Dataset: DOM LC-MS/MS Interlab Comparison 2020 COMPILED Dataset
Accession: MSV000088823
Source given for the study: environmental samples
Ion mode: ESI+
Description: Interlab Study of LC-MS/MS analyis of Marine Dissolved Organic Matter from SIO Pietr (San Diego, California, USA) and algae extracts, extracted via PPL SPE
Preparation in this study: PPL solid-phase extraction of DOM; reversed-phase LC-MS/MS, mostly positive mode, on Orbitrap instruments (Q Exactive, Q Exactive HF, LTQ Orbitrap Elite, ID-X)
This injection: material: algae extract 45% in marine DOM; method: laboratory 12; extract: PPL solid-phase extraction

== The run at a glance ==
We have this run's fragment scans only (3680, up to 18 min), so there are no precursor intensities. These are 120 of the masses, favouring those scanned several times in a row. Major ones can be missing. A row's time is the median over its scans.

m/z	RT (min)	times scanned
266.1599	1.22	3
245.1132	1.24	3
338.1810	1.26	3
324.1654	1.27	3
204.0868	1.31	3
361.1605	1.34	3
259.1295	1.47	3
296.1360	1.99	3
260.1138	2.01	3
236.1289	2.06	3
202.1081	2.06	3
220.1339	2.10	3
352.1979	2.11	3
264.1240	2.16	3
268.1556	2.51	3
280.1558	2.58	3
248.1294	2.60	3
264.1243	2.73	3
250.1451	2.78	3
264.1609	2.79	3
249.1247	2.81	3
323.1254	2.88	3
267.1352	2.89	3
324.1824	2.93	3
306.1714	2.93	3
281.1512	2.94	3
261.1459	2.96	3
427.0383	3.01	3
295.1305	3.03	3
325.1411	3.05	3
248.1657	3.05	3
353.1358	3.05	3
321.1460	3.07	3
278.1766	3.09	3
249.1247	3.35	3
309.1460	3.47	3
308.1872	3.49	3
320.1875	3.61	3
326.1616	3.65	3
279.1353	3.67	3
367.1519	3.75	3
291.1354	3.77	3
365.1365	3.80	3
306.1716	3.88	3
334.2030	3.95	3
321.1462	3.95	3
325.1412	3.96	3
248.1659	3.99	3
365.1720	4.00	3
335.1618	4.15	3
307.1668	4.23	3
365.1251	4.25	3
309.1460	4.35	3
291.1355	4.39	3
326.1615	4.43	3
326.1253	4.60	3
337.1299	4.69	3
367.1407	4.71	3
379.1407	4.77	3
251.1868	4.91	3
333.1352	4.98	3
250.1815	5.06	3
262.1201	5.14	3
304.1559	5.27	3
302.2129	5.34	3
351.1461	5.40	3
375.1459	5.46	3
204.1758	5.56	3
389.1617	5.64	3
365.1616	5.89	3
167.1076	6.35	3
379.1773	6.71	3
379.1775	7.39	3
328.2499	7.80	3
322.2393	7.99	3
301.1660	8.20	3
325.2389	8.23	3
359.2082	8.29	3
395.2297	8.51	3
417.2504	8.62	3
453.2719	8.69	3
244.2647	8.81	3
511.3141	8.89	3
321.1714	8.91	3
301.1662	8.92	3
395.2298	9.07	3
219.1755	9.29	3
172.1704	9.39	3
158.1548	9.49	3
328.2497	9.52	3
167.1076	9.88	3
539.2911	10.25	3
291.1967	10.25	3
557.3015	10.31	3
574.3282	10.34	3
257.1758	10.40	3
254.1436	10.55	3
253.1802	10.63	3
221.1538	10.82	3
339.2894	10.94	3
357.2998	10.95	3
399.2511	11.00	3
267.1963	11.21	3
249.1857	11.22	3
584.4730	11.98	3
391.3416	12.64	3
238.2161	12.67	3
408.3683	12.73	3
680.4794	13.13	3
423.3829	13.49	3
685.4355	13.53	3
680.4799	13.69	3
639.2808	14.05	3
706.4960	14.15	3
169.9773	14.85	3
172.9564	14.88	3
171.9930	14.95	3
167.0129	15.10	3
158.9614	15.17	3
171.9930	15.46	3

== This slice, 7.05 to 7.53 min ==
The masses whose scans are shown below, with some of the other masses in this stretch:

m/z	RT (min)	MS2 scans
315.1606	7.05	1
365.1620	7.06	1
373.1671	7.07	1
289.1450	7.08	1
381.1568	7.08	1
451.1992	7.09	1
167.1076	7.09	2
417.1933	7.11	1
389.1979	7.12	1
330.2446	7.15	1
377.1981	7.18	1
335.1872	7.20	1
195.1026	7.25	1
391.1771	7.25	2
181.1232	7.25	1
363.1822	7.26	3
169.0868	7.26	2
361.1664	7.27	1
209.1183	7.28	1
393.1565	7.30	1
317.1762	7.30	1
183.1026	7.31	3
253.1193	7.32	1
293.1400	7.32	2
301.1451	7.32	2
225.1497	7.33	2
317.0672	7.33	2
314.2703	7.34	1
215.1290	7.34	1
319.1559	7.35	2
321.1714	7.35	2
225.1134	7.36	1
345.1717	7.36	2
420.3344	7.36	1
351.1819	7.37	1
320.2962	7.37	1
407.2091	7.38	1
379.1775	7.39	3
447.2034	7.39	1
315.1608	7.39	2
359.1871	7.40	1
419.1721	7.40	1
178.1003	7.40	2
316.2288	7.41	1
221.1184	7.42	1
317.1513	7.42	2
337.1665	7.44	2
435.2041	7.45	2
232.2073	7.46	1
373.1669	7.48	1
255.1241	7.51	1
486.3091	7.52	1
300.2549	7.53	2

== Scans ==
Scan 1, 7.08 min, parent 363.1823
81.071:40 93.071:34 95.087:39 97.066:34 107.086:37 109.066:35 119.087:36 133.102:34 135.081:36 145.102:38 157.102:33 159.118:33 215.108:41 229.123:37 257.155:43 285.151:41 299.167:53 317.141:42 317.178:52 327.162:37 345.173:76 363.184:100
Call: Ion formula C20H27O6+; adduct and structure open.
Fragment ions: 81.071 C6H9+; 93.071 C7H9+; 95.087 C7H11+; 97.066 C6H9O+; 107.086 C8H11+; 109.066 C7H9O+; 119.087 C9H11+; 145.102 C11H13+; 157.102 C12H13+; 159.118 C12H15+; 215.108 C14H15O2+ (C6H12O4 lost); 229.123 C15H17O2+ (C5H10O4 lost); 257.155 C17H21O2+ (C3H6O4 lost); 285.151 C18H21O3+ (C2H6O3 lost); 299.167 C19H23O3+ (CH2O2 + H2O lost); 317.141 C18H21O5+ (C2H6O lost); 317.178 C19H25O4+ (CH2O2 lost); 327.162 C20H23O4+ (2 H2O lost); 345.173 C20H25O5+ (H2O lost); 363.184 C20H27O6+ precursor

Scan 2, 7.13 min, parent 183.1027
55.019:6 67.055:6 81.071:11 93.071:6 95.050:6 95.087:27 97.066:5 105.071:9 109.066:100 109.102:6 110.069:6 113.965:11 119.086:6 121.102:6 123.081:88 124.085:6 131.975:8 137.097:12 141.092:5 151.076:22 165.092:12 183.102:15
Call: Ion formula C10H15O3+; adduct and structure open.
Fragment ions: 55.019 C3H3O+ (C7H12O2 lost); 67.055 C5H7+ (C5H8O3 lost); 81.071 C6H9+ (C4H6O3 lost); 93.071 C7H9+ (C3H6O3 lost); 95.050 C6H7O+ (C4H8O2 lost); 95.087 C7H11+ (C3H4O3 lost); 97.066 C6H9O+ (C4H6O2 lost); 105.071 C8H9+ (C2H6O3 lost); 109.066 C7H9O+ (C3H6O2 lost); 109.102 C8H13+ (C2H2O3 lost); 119.086 C9H11+ (CH2O2 + H2O lost); 137.097 C9H13O+ (CH2O2 lost); 141.092 C8H13O2+ (C2H2O lost); 151.076 C9H11O2+ (CH4O lost); 165.092 C10H13O2+ (H2O lost); 183.102 C10H15O3+ precursor

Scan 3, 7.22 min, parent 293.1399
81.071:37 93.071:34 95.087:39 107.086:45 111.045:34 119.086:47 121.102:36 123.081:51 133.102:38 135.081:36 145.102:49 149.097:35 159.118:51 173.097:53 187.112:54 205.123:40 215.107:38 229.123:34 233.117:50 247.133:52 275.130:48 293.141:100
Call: Ion formula C16H21O5+; adduct and structure open.
Fragment ions: 81.071 C6H9+; 93.071 C7H9+; 95.087 C7H11+ (C9H10O5 lost); 107.086 C8H11+ (C8H10O5 lost); 111.045 C6H7O2+ (C10H14O3 lost); 119.086 C9H11+ (C7H10O5 lost); 145.102 C11H13+ (C5H8O5 lost); 149.097 C10H13O+ (C6H8O4 lost); 159.118 C12H15+ (C4H6O5 lost); 173.097 C12H13O+ (C4H8O4 lost); 187.112 C13H15O+ (C3H6O4 lost); 205.123 C13H17O2+ (C3H4O3 lost); 215.107 C14H15O2+ (C2H6O3 lost); 229.123 C15H17O2+ (CH2O2 + H2O lost); 247.133 C15H19O3+ (CH2O2 lost); 275.130 C16H19O4+ (H2O lost); 293.141 C16H21O5+ precursor

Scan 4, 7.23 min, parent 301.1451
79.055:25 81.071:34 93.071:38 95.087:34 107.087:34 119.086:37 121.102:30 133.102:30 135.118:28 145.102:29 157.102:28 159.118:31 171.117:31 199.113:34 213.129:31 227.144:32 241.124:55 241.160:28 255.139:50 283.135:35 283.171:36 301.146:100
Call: Ion formula C18H21O4+; adduct and structure open.
Fragment ions: 79.055 C6H7+; 81.071 C6H9+; 93.071 C7H9+; 95.087 C7H11+; 107.087 C8H11+ (C10H10O4 lost); 119.086 C9H11+ (C9H10O4 lost); 135.118 C10H15+ (C8H6O4 lost); 145.102 C11H13+ (C7H8O4 lost); 157.102 C12H13+ (C6H8O4 lost); 159.118 C12H15+ (C6H6O4 lost); 171.117 C13H15+ (C5H6O4 lost); 199.113 C14H15O+ (C4H6O3 lost); 213.129 C15H17O+ (C3H4O3 lost); 227.144 C16H19O+ (C2H2O3 lost); 241.124 C16H17O2+ (C2H4O2 lost); 255.139 C17H19O2+ (CH2O2 lost); 283.135 C18H19O3+ (H2O lost); 301.146 C18H21O4+ precursor

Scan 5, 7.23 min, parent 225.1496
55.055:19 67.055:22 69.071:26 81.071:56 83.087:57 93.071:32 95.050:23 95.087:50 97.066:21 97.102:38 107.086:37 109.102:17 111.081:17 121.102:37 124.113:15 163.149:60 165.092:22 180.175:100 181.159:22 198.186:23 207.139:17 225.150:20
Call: Ion formula C13H21O3+; adduct and structure open.
Fragment ions: 55.055 C4H7+ (C9H14O3 lost); 67.055 C5H7+ (C8H14O3 lost); 69.071 C5H9+ (C8H12O3 lost); 81.071 C6H9+ (C7H12O3 lost); 83.087 C6H11+ (C7H10O3 lost); 93.071 C7H9+ (C6H12O3 lost); 95.050 C6H7O+ (C7H14O2 lost); 95.087 C7H11+ (C6H10O3 lost); 97.066 C6H9O+ (C7H12O2 lost); 97.102 C7H13+ (C6H8O3 lost); 107.086 C8H11+ (C5H10O3 lost); 109.102 C8H13+ (C5H8O3 lost); 111.081 C7H11O+ (C6H10O2 lost); 163.149 C12H19+ (CH2O3 lost); 165.092 C10H13O2+ (C3H8O lost); 181.159 C12H21O+ (CO2 lost); 207.139 C13H19O2+ (H2O lost); 225.150 C13H21O3+ precursor

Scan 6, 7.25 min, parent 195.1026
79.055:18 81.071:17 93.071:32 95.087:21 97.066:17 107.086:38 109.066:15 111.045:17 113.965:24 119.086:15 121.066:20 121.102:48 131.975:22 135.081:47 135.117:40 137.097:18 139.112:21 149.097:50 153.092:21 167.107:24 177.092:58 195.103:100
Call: Ion formula C11H15O3+; adduct and structure open.
Fragment ions: 79.055 C6H7+ (C5H8O3 lost); 81.071 C6H9+ (C5H6O3 lost); 93.071 C7H9+ (C4H6O3 lost); 95.087 C7H11+ (C4H4O3 lost); 97.066 C6H9O+ (C5H6O2 lost); 107.086 C8H11+ (C3H4O3 lost); 109.066 C7H9O+ (C4H6O2 lost); 111.045 C6H7O2+ (C5H8O lost); 119.086 C9H11+ (C2H4O3 lost); 121.066 C8H9O+ (C3H6O2 lost); 137.097 C9H13O+ (C2H2O2 lost); 139.112 C9H15O+ (C2O2 lost); 149.097 C10H13O+ (CH2O2 lost); 153.092 C9H13O2+ (C2H2O lost); 167.107 C10H15O2+ (CO lost); 177.092 C11H13O2+ (H2O lost); 195.103 C11H15O3+ precursor

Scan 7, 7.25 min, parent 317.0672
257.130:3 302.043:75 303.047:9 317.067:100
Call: Ion formula C16H13O7+; adduct and structure open.
Fragment ions: 302.043 C15H10O7+•; 317.067 C16H13O7+ precursor

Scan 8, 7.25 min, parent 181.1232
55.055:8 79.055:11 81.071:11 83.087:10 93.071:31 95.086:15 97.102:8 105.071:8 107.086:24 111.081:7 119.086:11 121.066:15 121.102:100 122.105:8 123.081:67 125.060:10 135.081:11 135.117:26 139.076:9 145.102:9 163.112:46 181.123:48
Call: Ion formula C11H17O2+; adduct and structure open.
Fragment ions: 55.055 C4H7+ (C7H10O2 lost); 79.055 C6H7+ (C5H10O2 lost); 81.071 C6H9+ (C5H8O2 lost); 83.087 C6H11+ (C5H6O2 lost); 93.071 C7H9+ (C4H8O2 lost); 95.086 C7H11+ (C4H6O2 lost); 97.102 C7H13+ (C4H4O2 lost); 105.071 C8H9+ (C3H8O2 lost); 107.086 C8H11+ (C3H6O2 lost); 111.081 C7H11O+ (C4H6O lost); 119.086 C9H11+ (C2H6O2 lost); 121.066 C8H9O+ (C3H8O lost); 125.060 C7H9O2+ (C4H8 lost); 135.117 C10H15+ (CH2O2 lost); 139.076 C8H11O2+ (C3H6 lost); 145.102 C11H13+ (2 H2O lost); 163.112 C11H15O+ (H2O lost); 181.123 C11H17O2+ precursor

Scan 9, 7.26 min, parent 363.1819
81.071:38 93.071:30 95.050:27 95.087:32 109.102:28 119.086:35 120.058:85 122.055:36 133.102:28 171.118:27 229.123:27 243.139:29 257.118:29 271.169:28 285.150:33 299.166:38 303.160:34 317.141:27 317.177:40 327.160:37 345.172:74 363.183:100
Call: Likely formula C20H26O6 ([M+H]+, ion C20H27O6+).
Fragment ions: 81.071 C6H9+; 93.071 C7H9+; 95.050 C6H7O+; 95.087 C7H11+; 109.102 C8H13+; 119.086 C9H11+; 120.058 C8H8O+•; 171.118 C13H15+ (C7H12O6 lost); 229.123 C15H17O2+ (C5H10O4 lost); 243.139 C16H19O2+ (C4H8O4 lost); 257.118 C16H17O3+ (C4H10O3 lost); 271.169 C18H23O2+ (C2H4O4 lost); 285.150 C18H21O3+ (C2H6O3 lost); 299.166 C19H23O3+ (CH2O2 + H2O lost); 303.160 C18H23O4+ (C2H4O2 lost); 317.141 C18H21O5+ (C2H6O lost); 317.177 C19H25O4+ (CH2O2 lost); 327.160 C20H23O4+ (2 H2O lost); 345.172 C20H25O5+ (H2O lost); 363.183 C20H27O6+ precursor

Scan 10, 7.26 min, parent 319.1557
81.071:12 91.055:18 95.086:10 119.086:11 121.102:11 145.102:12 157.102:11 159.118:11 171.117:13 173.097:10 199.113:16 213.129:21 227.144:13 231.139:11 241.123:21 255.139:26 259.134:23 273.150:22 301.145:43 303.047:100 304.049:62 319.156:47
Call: Likely formula C18H22O5 ([M+H]+, ion C18H23O5+).
Fragment ions: 81.071 C6H9+; 91.055 C7H7+; 95.086 C7H11+; 119.086 C9H11+; 145.102 C11H13+ (C7H10O5 lost); 157.102 C12H13+ (C6H10O5 lost); 159.118 C12H15+ (C6H8O5 lost); 171.117 C13H15+ (C5H8O5 lost); 173.097 C12H13O+ (C6H10O4 lost); 199.113 C14H15O+ (C4H8O4 lost); 213.129 C15H17O+ (C3H6O4 lost); 227.144 C16H19O+ (C2H4O4 lost); 231.139 C15H19O2+ (C3H4O3 lost); 241.123 C16H17O2+ (C2H6O3 lost); 255.139 C17H19O2+ (CH2O2 + H2O lost); 259.134 C16H19O3+ (C2H4O2 lost); 273.150 C17H21O3+ (CH2O2 lost); 301.145 C18H21O4+ (H2O lost); 319.156 C18H23O5+ precursor

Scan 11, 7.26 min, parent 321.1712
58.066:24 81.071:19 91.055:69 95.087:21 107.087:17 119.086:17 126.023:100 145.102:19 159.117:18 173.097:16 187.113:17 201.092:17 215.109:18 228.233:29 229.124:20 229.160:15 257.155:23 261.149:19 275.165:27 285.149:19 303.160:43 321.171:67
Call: Likely formula C18H24O5 ([M+H]+, ion C18H25O5+).
Fragment ions: 81.071 C6H9+; 91.055 C7H7+; 95.087 C7H11+; 107.087 C8H11+; 119.086 C9H11+; 145.102 C11H13+ (C7H12O5 lost); 159.117 C12H15+ (C6H10O5 lost); 173.097 C12H13O+ (C6H12O4 lost); 187.113 C13H15O+ (C5H10O4 lost); 201.092 C13H13O2+ (C5H12O3 lost); 215.109 C14H15O2+ (C4H10O3 lost); 229.124 C15H17O2+ (C3H8O3 lost); 229.160 C16H21O+ (C2H4O4 lost); 257.155 C17H21O2+ (CH2O2 + H2O lost); 261.149 C16H21O3+ (C2H4O2 lost); 275.165 C17H23O3+ (CH2O2 lost); 285.149 C18H21O3+ (2 H2O lost); 303.160 C18H23O4+ (H2O lost); 321.171 C18H25O5+ precursor

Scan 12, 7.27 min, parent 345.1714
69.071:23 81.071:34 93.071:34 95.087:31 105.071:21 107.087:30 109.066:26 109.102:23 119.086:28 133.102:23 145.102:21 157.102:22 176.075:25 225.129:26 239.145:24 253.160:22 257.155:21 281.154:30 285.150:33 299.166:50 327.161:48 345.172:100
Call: Ion formula C20H25O5+; adduct and structure open.
Fragment ions: 69.071 C5H9+; 81.071 C6H9+; 93.071 C7H9+; 95.087 C7H11+; 105.071 C8H9+; 107.087 C8H11+; 109.066 C7H9O+; 109.102 C8H13+; 119.086 C9H11+; 145.102 C11H13+; 157.102 C12H13+ (C8H12O5 lost); 225.129 C16H17O+ (C4H8O4 lost); 239.145 C17H19O+ (C3H6O4 lost); 253.160 C18H21O+ (C2H4O4 lost); 257.155 C17H21O2+ (C3H4O3 lost); 281.154 C19H21O2+ (CH2O2 + H2O lost); 285.150 C18H21O3+ (C2H4O2 lost); 299.166 C19H23O3+ (CH2O2 lost); 327.161 C20H23O4+ (H2O lost); 345.172 C20H25O5+ precursor

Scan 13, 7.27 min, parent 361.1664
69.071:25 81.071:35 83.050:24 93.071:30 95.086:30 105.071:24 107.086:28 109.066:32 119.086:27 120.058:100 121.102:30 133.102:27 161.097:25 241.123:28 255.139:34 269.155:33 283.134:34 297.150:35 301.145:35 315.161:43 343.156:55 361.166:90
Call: Ion formula C20H25O6+; adduct and structure open.
Fragment ions: 69.071 C5H9+; 81.071 C6H9+; 83.050 C5H7O+; 93.071 C7H9+; 95.086 C7H11+; 105.071 C8H9+; 107.086 C8H11+; 109.066 C7H9O+; 119.086 C9H11+; 120.058 C8H8O+•; 161.097 C11H13O+; 241.123 C16H17O2+ (C4H8O4 lost); 255.139 C17H19O2+ (C3H6O4 lost); 269.155 C18H21O2+ (C2H4O4 lost); 283.134 C18H19O3+ (C2H6O3 lost); 297.150 C19H21O3+ (CH2O2 + H2O lost); 301.145 C18H21O4+ (C2H4O2 lost); 315.161 C19H23O4+ (CH2O2 lost); 343.156 C20H23O5+ (H2O lost); 361.166 C20H25O6+ precursor

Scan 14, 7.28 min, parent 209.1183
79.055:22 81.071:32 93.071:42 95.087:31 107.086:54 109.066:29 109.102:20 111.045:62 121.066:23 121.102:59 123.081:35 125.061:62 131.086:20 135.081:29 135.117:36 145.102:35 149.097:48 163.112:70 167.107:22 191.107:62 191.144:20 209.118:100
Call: Ion formula C12H17O3+; adduct and structure open.
Fragment ions: 79.055 C6H7+ (C6H10O3 lost); 81.071 C6H9+ (C6H8O3 lost); 93.071 C7H9+ (C5H8O3 lost); 95.087 C7H11+ (C5H6O3 lost); 107.086 C8H11+ (C4H6O3 lost); 109.066 C7H9O+ (C5H8O2 lost); 109.102 C8H13+ (C4H4O3 lost); 111.045 C6H7O2+ (C6H10O lost); 121.066 C8H9O+ (C4H8O2 lost); 125.061 C7H9O2+ (C5H8O lost); 131.086 C10H11+ (C2H6O3 lost); 135.117 C10H15+ (C2H2O3 lost); 145.102 C11H13+ (CH2O2 + H2O lost); 149.097 C10H13O+ (C2H4O2 lost); 163.112 C11H15O+ (CH2O2 lost); 167.107 C10H15O2+ (C2H2O lost); 191.107 C12H15O2+ (H2O lost); 209.118 C12H17O3+ precursor

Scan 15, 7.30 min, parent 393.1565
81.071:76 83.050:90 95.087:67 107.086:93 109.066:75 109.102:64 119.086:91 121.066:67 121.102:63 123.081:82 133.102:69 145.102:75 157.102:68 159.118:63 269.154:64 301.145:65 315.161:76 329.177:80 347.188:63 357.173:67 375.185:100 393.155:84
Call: Ion formula probably C20H25O8+.
Fragment ions: 81.071 C6H9+; 83.050 C5H7O+; 95.087 C7H11+; 107.086 C8H11+; 109.066 C7H9O+; 109.102 C8H13+; 119.086 C9H11+; 121.066 C8H9O+; 145.102 C11H13+; 157.102 C12H13+; 159.118 C12H15+; 269.154 C18H21O2+ (C2H4O6 lost); 301.145 C18H21O4+ (C2H4O4 lost); 315.161 C19H23O4+ (CH2O4 lost); 393.155 C20H25O8+ precursor

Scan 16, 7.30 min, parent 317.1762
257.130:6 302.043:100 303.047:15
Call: Ion formula probably C19H25O4+. A better scan would help confirm this.

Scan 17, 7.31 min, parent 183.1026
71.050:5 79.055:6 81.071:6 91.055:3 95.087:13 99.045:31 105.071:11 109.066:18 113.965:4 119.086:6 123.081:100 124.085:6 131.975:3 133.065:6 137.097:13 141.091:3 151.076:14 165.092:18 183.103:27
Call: Ion formula C10H15O3+; adduct and structure open.
Fragment ions: 71.050 C4H7O+ (C6H8O2 lost); 79.055 C6H7+ (C4H8O3 lost); 81.071 C6H9+ (C4H6O3 lost); 95.087 C7H11+ (C3H4O3 lost); 99.045 C5H7O2+ (C5H8O lost); 105.071 C8H9+ (C2H6O3 lost); 109.066 C7H9O+ (C3H6O2 lost); 119.086 C9H11+ (CH2O2 + H2O lost); 133.065 C9H9O+; 137.097 C9H13O+ (CH2O2 lost); 151.076 C9H11O2+ (CH4O lost); 165.092 C10H13O2+ (H2O lost); 183.103 C10H15O3+ precursor

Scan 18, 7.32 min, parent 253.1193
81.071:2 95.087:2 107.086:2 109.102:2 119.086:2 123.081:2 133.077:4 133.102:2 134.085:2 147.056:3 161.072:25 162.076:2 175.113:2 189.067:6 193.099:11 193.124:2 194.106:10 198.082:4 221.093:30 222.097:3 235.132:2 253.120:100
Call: Likely formula C12H16N2O4 ([M+H]+, ion C12H17N2O4+).
Fragment ions: 81.071 C6H9+ (C6H8N2O4 lost); 95.087 C7H11+ (C5H6N2O4 lost); 107.086 C8H11+ (C4H6N2O4 lost); 109.102 C8H13+ (C4H4N2O4 lost); 119.086 C9H11+ (C3H6N2O4 lost); 133.077 C8H9N2+ (C4H8O4 lost); 147.056 C8H7N2O+ (C4H10O3 lost); 161.072 C9H9N2O+ (C3H8O3 lost); 189.067 C10H9N2O2+; 193.099 C10H13N2O2+ (C2H4O2 lost); 194.106 C10H14N2O2+•; 221.093 C11H13N2O3+ (CH4O lost); 253.120 C12H17N2O4+ precursor

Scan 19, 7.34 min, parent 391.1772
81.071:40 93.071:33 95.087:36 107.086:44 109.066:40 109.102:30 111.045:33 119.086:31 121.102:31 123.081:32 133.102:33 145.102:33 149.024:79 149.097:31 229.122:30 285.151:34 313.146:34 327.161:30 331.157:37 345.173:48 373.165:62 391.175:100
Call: Likely formula C21H26O7 ([M+H]+, ion C21H27O7+).
Fragment ions: 81.071 C6H9+; 93.071 C7H9+; 95.087 C7H11+; 107.086 C8H11+; 109.066 C7H9O+; 109.102 C8H13+; 111.045 C6H7O2+; 119.086 C9H11+; 145.102 C11H13+; 149.024 C8H5O3+; 149.097 C10H13O+; 229.122 C15H17O2+ (C6H10O5 lost); 285.151 C18H21O3+ (C3H6O4 lost); 313.146 C19H21O4+ (C2H6O3 lost); 327.161 C20H23O4+ (CH2O2 + H2O lost); 331.157 C19H23O5+ (C2H4O2 lost); 345.173 C20H25O5+ (CH2O2 lost); 373.165 C21H25O6+ (H2O lost); 391.175 C21H27O7+ precursor

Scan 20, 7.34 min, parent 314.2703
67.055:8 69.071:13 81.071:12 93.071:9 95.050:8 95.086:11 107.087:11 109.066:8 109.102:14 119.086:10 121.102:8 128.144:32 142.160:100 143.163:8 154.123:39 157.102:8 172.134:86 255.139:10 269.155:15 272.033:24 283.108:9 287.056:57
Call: Ion formula C18H36NO3+; adduct and structure open.
Fragment ions: 67.055 C5H7+; 69.071 C5H9+; 81.071 C6H9+; 93.071 C7H9+; 95.050 C6H7O+; 95.086 C7H11+; 107.087 C8H11+; 109.066 C7H9O+; 109.102 C8H13+; 119.086 C9H11+; 128.144 C8H18N+ (C10H18O3 lost); 142.160 C9H20N+ (C9H16O3 lost); 154.123 C9H16NO+ (C9H20O2 lost); 157.102 C12H13+; 172.134 C9H18NO2+ (C9H18O lost)

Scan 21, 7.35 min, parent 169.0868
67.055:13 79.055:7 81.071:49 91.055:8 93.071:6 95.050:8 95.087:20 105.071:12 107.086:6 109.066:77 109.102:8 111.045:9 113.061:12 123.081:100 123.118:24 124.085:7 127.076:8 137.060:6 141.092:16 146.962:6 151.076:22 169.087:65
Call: Ion formula C9H13O3+; adduct and structure open.
Fragment ions: 67.055 C5H7+ (C4H6O3 lost); 79.055 C6H7+ (C3H6O3 lost); 81.071 C6H9+ (C3H4O3 lost); 91.055 C7H7+ (C2H6O3 lost); 93.071 C7H9+ (C2H4O3 lost); 95.050 C6H7O+ (C3H6O2 lost); 95.087 C7H11+ (C2H2O3 lost); 105.071 C8H9+ (CH2O2 + H2O lost); 107.086 C8H11+ (CH2O3 lost); 109.066 C7H9O+ (C2H4O2 lost); 111.045 C6H7O2+ (C3H6O lost); 113.061 C6H9O2+ (C3H4O lost); 127.076 C7H11O2+ (C2H2O lost); 137.060 C8H9O2+ (CH4O lost); 141.092 C8H13O2+ (CO lost); 151.076 C9H11O2+ (H2O lost); 169.087 C9H13O3+ precursor

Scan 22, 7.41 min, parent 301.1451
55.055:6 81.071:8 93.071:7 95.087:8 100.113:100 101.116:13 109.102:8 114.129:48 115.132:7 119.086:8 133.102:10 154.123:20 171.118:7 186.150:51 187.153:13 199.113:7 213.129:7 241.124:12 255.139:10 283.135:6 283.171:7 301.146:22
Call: Ion formula C18H21O4+; adduct and structure open. A better scan would help confirm this. Much of the strong signal is not assigned to this ion.

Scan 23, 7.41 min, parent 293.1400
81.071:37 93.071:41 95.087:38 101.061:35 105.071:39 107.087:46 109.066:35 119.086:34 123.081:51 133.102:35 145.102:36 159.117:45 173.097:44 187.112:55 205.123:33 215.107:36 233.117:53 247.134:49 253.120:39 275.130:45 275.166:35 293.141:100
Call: Likely formula C16H20O5 ([M+H]+, ion C16H21O5+).
Fragment ions: 81.071 C6H9+; 93.071 C7H9+; 95.087 C7H11+ (C9H10O5 lost); 101.061 C5H9O2+ (C11H12O3 lost); 105.071 C8H9+ (C8H12O5 lost); 107.087 C8H11+ (C8H10O5 lost); 109.066 C7H9O+ (C9H12O4 lost); 119.086 C9H11+ (C7H10O5 lost); 145.102 C11H13+ (C5H8O5 lost); 159.117 C12H15+ (C4H6O5 lost); 173.097 C12H13O+ (C4H8O4 lost); 187.112 C13H15O+ (C3H6O4 lost); 205.123 C13H17O2+ (C3H4O3 lost); 215.107 C14H15O2+ (C2H6O3 lost); 233.117 C14H17O3+ (C2H4O2 lost); 247.134 C15H19O3+ (CH2O2 lost); 275.130 C16H19O4+ (H2O lost); 293.141 C16H21O5+ precursor

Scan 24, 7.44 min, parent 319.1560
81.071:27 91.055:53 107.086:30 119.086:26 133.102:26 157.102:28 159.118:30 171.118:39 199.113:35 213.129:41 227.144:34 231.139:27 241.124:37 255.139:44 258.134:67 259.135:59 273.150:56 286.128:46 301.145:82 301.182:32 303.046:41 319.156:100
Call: Ion formula C18H23O5+; adduct and structure open.
Fragment ions: 81.071 C6H9+; 91.055 C7H7+; 107.086 C8H11+; 119.086 C9H11+; 157.102 C12H13+ (C6H10O5 lost); 159.118 C12H15+ (C6H8O5 lost); 171.118 C13H15+ (C5H8O5 lost); 199.113 C14H15O+ (C4H8O4 lost); 213.129 C15H17O+ (C3H6O4 lost); 227.144 C16H19O+ (C2H4O4 lost); 231.139 C15H19O2+ (C3H4O3 lost); 241.124 C16H17O2+ (C2H6O3 lost); 255.139 C17H19O2+ (CH2O2 + H2O lost); 259.135 C16H19O3+ (C2H4O2 lost); 273.150 C17H21O3+ (CH2O2 lost); 301.145 C18H21O4+ (H2O lost); 319.156 C18H23O5+ precursor

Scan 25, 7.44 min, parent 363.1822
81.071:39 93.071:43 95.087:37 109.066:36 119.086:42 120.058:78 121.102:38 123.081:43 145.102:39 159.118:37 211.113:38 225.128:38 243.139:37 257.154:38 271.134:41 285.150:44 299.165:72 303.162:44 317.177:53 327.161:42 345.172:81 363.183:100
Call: Likely formula C20H26O6 ([M+H]+, ion C20H27O6+).
Fragment ions: 81.071 C6H9+; 93.071 C7H9+; 95.087 C7H11+; 109.066 C7H9O+; 119.086 C9H11+; 120.058 C8H8O+•; 145.102 C11H13+; 159.118 C12H15+; 211.113 C15H15O+ (C5H12O5 lost); 225.128 C16H17O+ (C4H10O5 lost); 243.139 C16H19O2+ (C4H8O4 lost); 257.154 C17H21O2+ (C3H6O4 lost); 271.134 C17H19O3+ (C3H8O3 lost); 285.150 C18H21O3+ (C2H6O3 lost); 299.165 C19H23O3+ (CH2O2 + H2O lost); 303.162 C18H23O4+ (C2H4O2 lost); 317.177 C19H25O4+ (CH2O2 lost); 327.161 C20H23O4+ (2 H2O lost); 345.172 C20H25O5+ (H2O lost); 363.183 C20H27O6+ precursor

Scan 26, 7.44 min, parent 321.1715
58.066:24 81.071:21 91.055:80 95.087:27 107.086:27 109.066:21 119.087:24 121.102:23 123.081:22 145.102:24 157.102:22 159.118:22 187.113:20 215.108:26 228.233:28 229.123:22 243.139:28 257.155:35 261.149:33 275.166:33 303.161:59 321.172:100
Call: Likely formula C18H24O5 ([M+H]+, ion C18H25O5+).
Fragment ions: 81.071 C6H9+; 91.055 C7H7+; 95.087 C7H11+; 107.086 C8H11+; 109.066 C7H9O+; 119.087 C9H11+; 145.102 C11H13+ (C7H12O5 lost); 157.102 C12H13+ (C6H12O5 lost); 159.118 C12H15+ (C6H10O5 lost); 187.113 C13H15O+ (C5H10O4 lost); 215.108 C14H15O2+ (C4H10O3 lost); 229.123 C15H17O2+ (C3H8O3 lost); 243.139 C16H19O2+ (C2H6O3 lost); 257.155 C17H21O2+ (CH2O2 + H2O lost); 261.149 C16H21O3+ (C2H4O2 lost); 275.166 C17H23O3+ (CH2O2 lost); 303.161 C18H23O4+ (H2O lost); 321.172 C18H25O5+ precursor

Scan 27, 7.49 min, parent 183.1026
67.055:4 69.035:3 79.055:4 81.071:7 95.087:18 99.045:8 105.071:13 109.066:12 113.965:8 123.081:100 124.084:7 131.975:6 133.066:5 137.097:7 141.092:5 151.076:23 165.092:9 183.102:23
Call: Ion formula C10H15O3+; adduct and structure open.
Fragment ions: 81.071 C6H9+ (C4H6O3 lost); 95.087 C7H11+ (C3H4O3 lost); 99.045 C5H7O2+ (C5H8O lost); 105.071 C8H9+ (C2H6O3 lost); 109.066 C7H9O+ (C3H6O2 lost); 133.066 C9H9O+; 137.097 C9H13O+ (CH2O2 lost); 141.092 C8H13O2+ (C2H2O lost); 151.076 C9H11O2+ (CH4O lost); 165.092 C10H13O2+ (H2O lost); 183.102 C10H15O3+ precursor

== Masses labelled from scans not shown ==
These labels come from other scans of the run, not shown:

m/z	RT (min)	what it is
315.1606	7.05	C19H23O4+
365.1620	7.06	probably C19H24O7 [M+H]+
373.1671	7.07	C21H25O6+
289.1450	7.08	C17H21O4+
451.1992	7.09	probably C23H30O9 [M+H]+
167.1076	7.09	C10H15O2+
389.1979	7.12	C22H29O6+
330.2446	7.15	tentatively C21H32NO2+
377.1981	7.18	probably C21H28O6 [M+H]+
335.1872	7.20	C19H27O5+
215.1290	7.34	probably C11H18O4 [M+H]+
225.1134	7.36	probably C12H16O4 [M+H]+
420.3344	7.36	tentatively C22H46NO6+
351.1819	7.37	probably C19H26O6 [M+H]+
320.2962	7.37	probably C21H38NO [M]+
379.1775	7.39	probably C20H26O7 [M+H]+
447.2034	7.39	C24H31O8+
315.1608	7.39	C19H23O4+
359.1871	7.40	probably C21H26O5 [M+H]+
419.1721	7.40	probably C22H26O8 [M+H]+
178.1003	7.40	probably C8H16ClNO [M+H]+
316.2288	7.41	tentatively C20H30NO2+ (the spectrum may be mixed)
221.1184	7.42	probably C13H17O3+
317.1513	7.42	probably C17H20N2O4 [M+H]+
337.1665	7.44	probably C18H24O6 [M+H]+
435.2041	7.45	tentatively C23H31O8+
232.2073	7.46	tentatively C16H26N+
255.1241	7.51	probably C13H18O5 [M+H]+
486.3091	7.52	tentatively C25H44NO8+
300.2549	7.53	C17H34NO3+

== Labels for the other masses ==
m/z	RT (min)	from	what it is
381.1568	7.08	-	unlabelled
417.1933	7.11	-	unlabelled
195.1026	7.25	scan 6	C11H15O3+
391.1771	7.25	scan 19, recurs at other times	probably C21H26O7 [M+H]+ (perhaps background, or a peak's tail)
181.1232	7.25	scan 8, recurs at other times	C11H17O2+ (perhaps background, or a peak's tail)
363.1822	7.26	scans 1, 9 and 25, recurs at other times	probably C20H26O6 [M+H]+ (perhaps background, or a peak's tail)
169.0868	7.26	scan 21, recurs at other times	C9H13O3+ (perhaps background, or a peak's tail)
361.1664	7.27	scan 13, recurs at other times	C20H25O6+ (perhaps background, or a peak's tail)
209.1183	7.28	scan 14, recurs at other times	C12H17O3+ (perhaps background, or a peak's tail)
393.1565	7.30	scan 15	tentatively C20H25O8+
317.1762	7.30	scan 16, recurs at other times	tentatively C19H25O4+ (perhaps background, or a peak's tail)
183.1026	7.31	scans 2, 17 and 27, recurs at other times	C10H15O3+ (perhaps background, or a peak's tail)
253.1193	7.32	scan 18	probably C12H16N2O4 [M+H]+
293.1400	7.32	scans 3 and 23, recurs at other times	probably C16H20O5 [M+H]+ (perhaps background, or a peak's tail)
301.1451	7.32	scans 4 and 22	C18H21O4+
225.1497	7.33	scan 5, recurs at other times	C13H21O3+ (perhaps background, or a peak's tail)
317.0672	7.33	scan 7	C16H13O7+
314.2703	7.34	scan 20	C18H36NO3+
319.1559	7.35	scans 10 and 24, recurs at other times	probably C18H22O5 [M+H]+ (perhaps background, or a peak's tail)
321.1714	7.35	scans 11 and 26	probably C18H24O5 [M+H]+
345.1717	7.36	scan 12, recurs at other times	C20H25O5+ (perhaps background, or a peak's tail)
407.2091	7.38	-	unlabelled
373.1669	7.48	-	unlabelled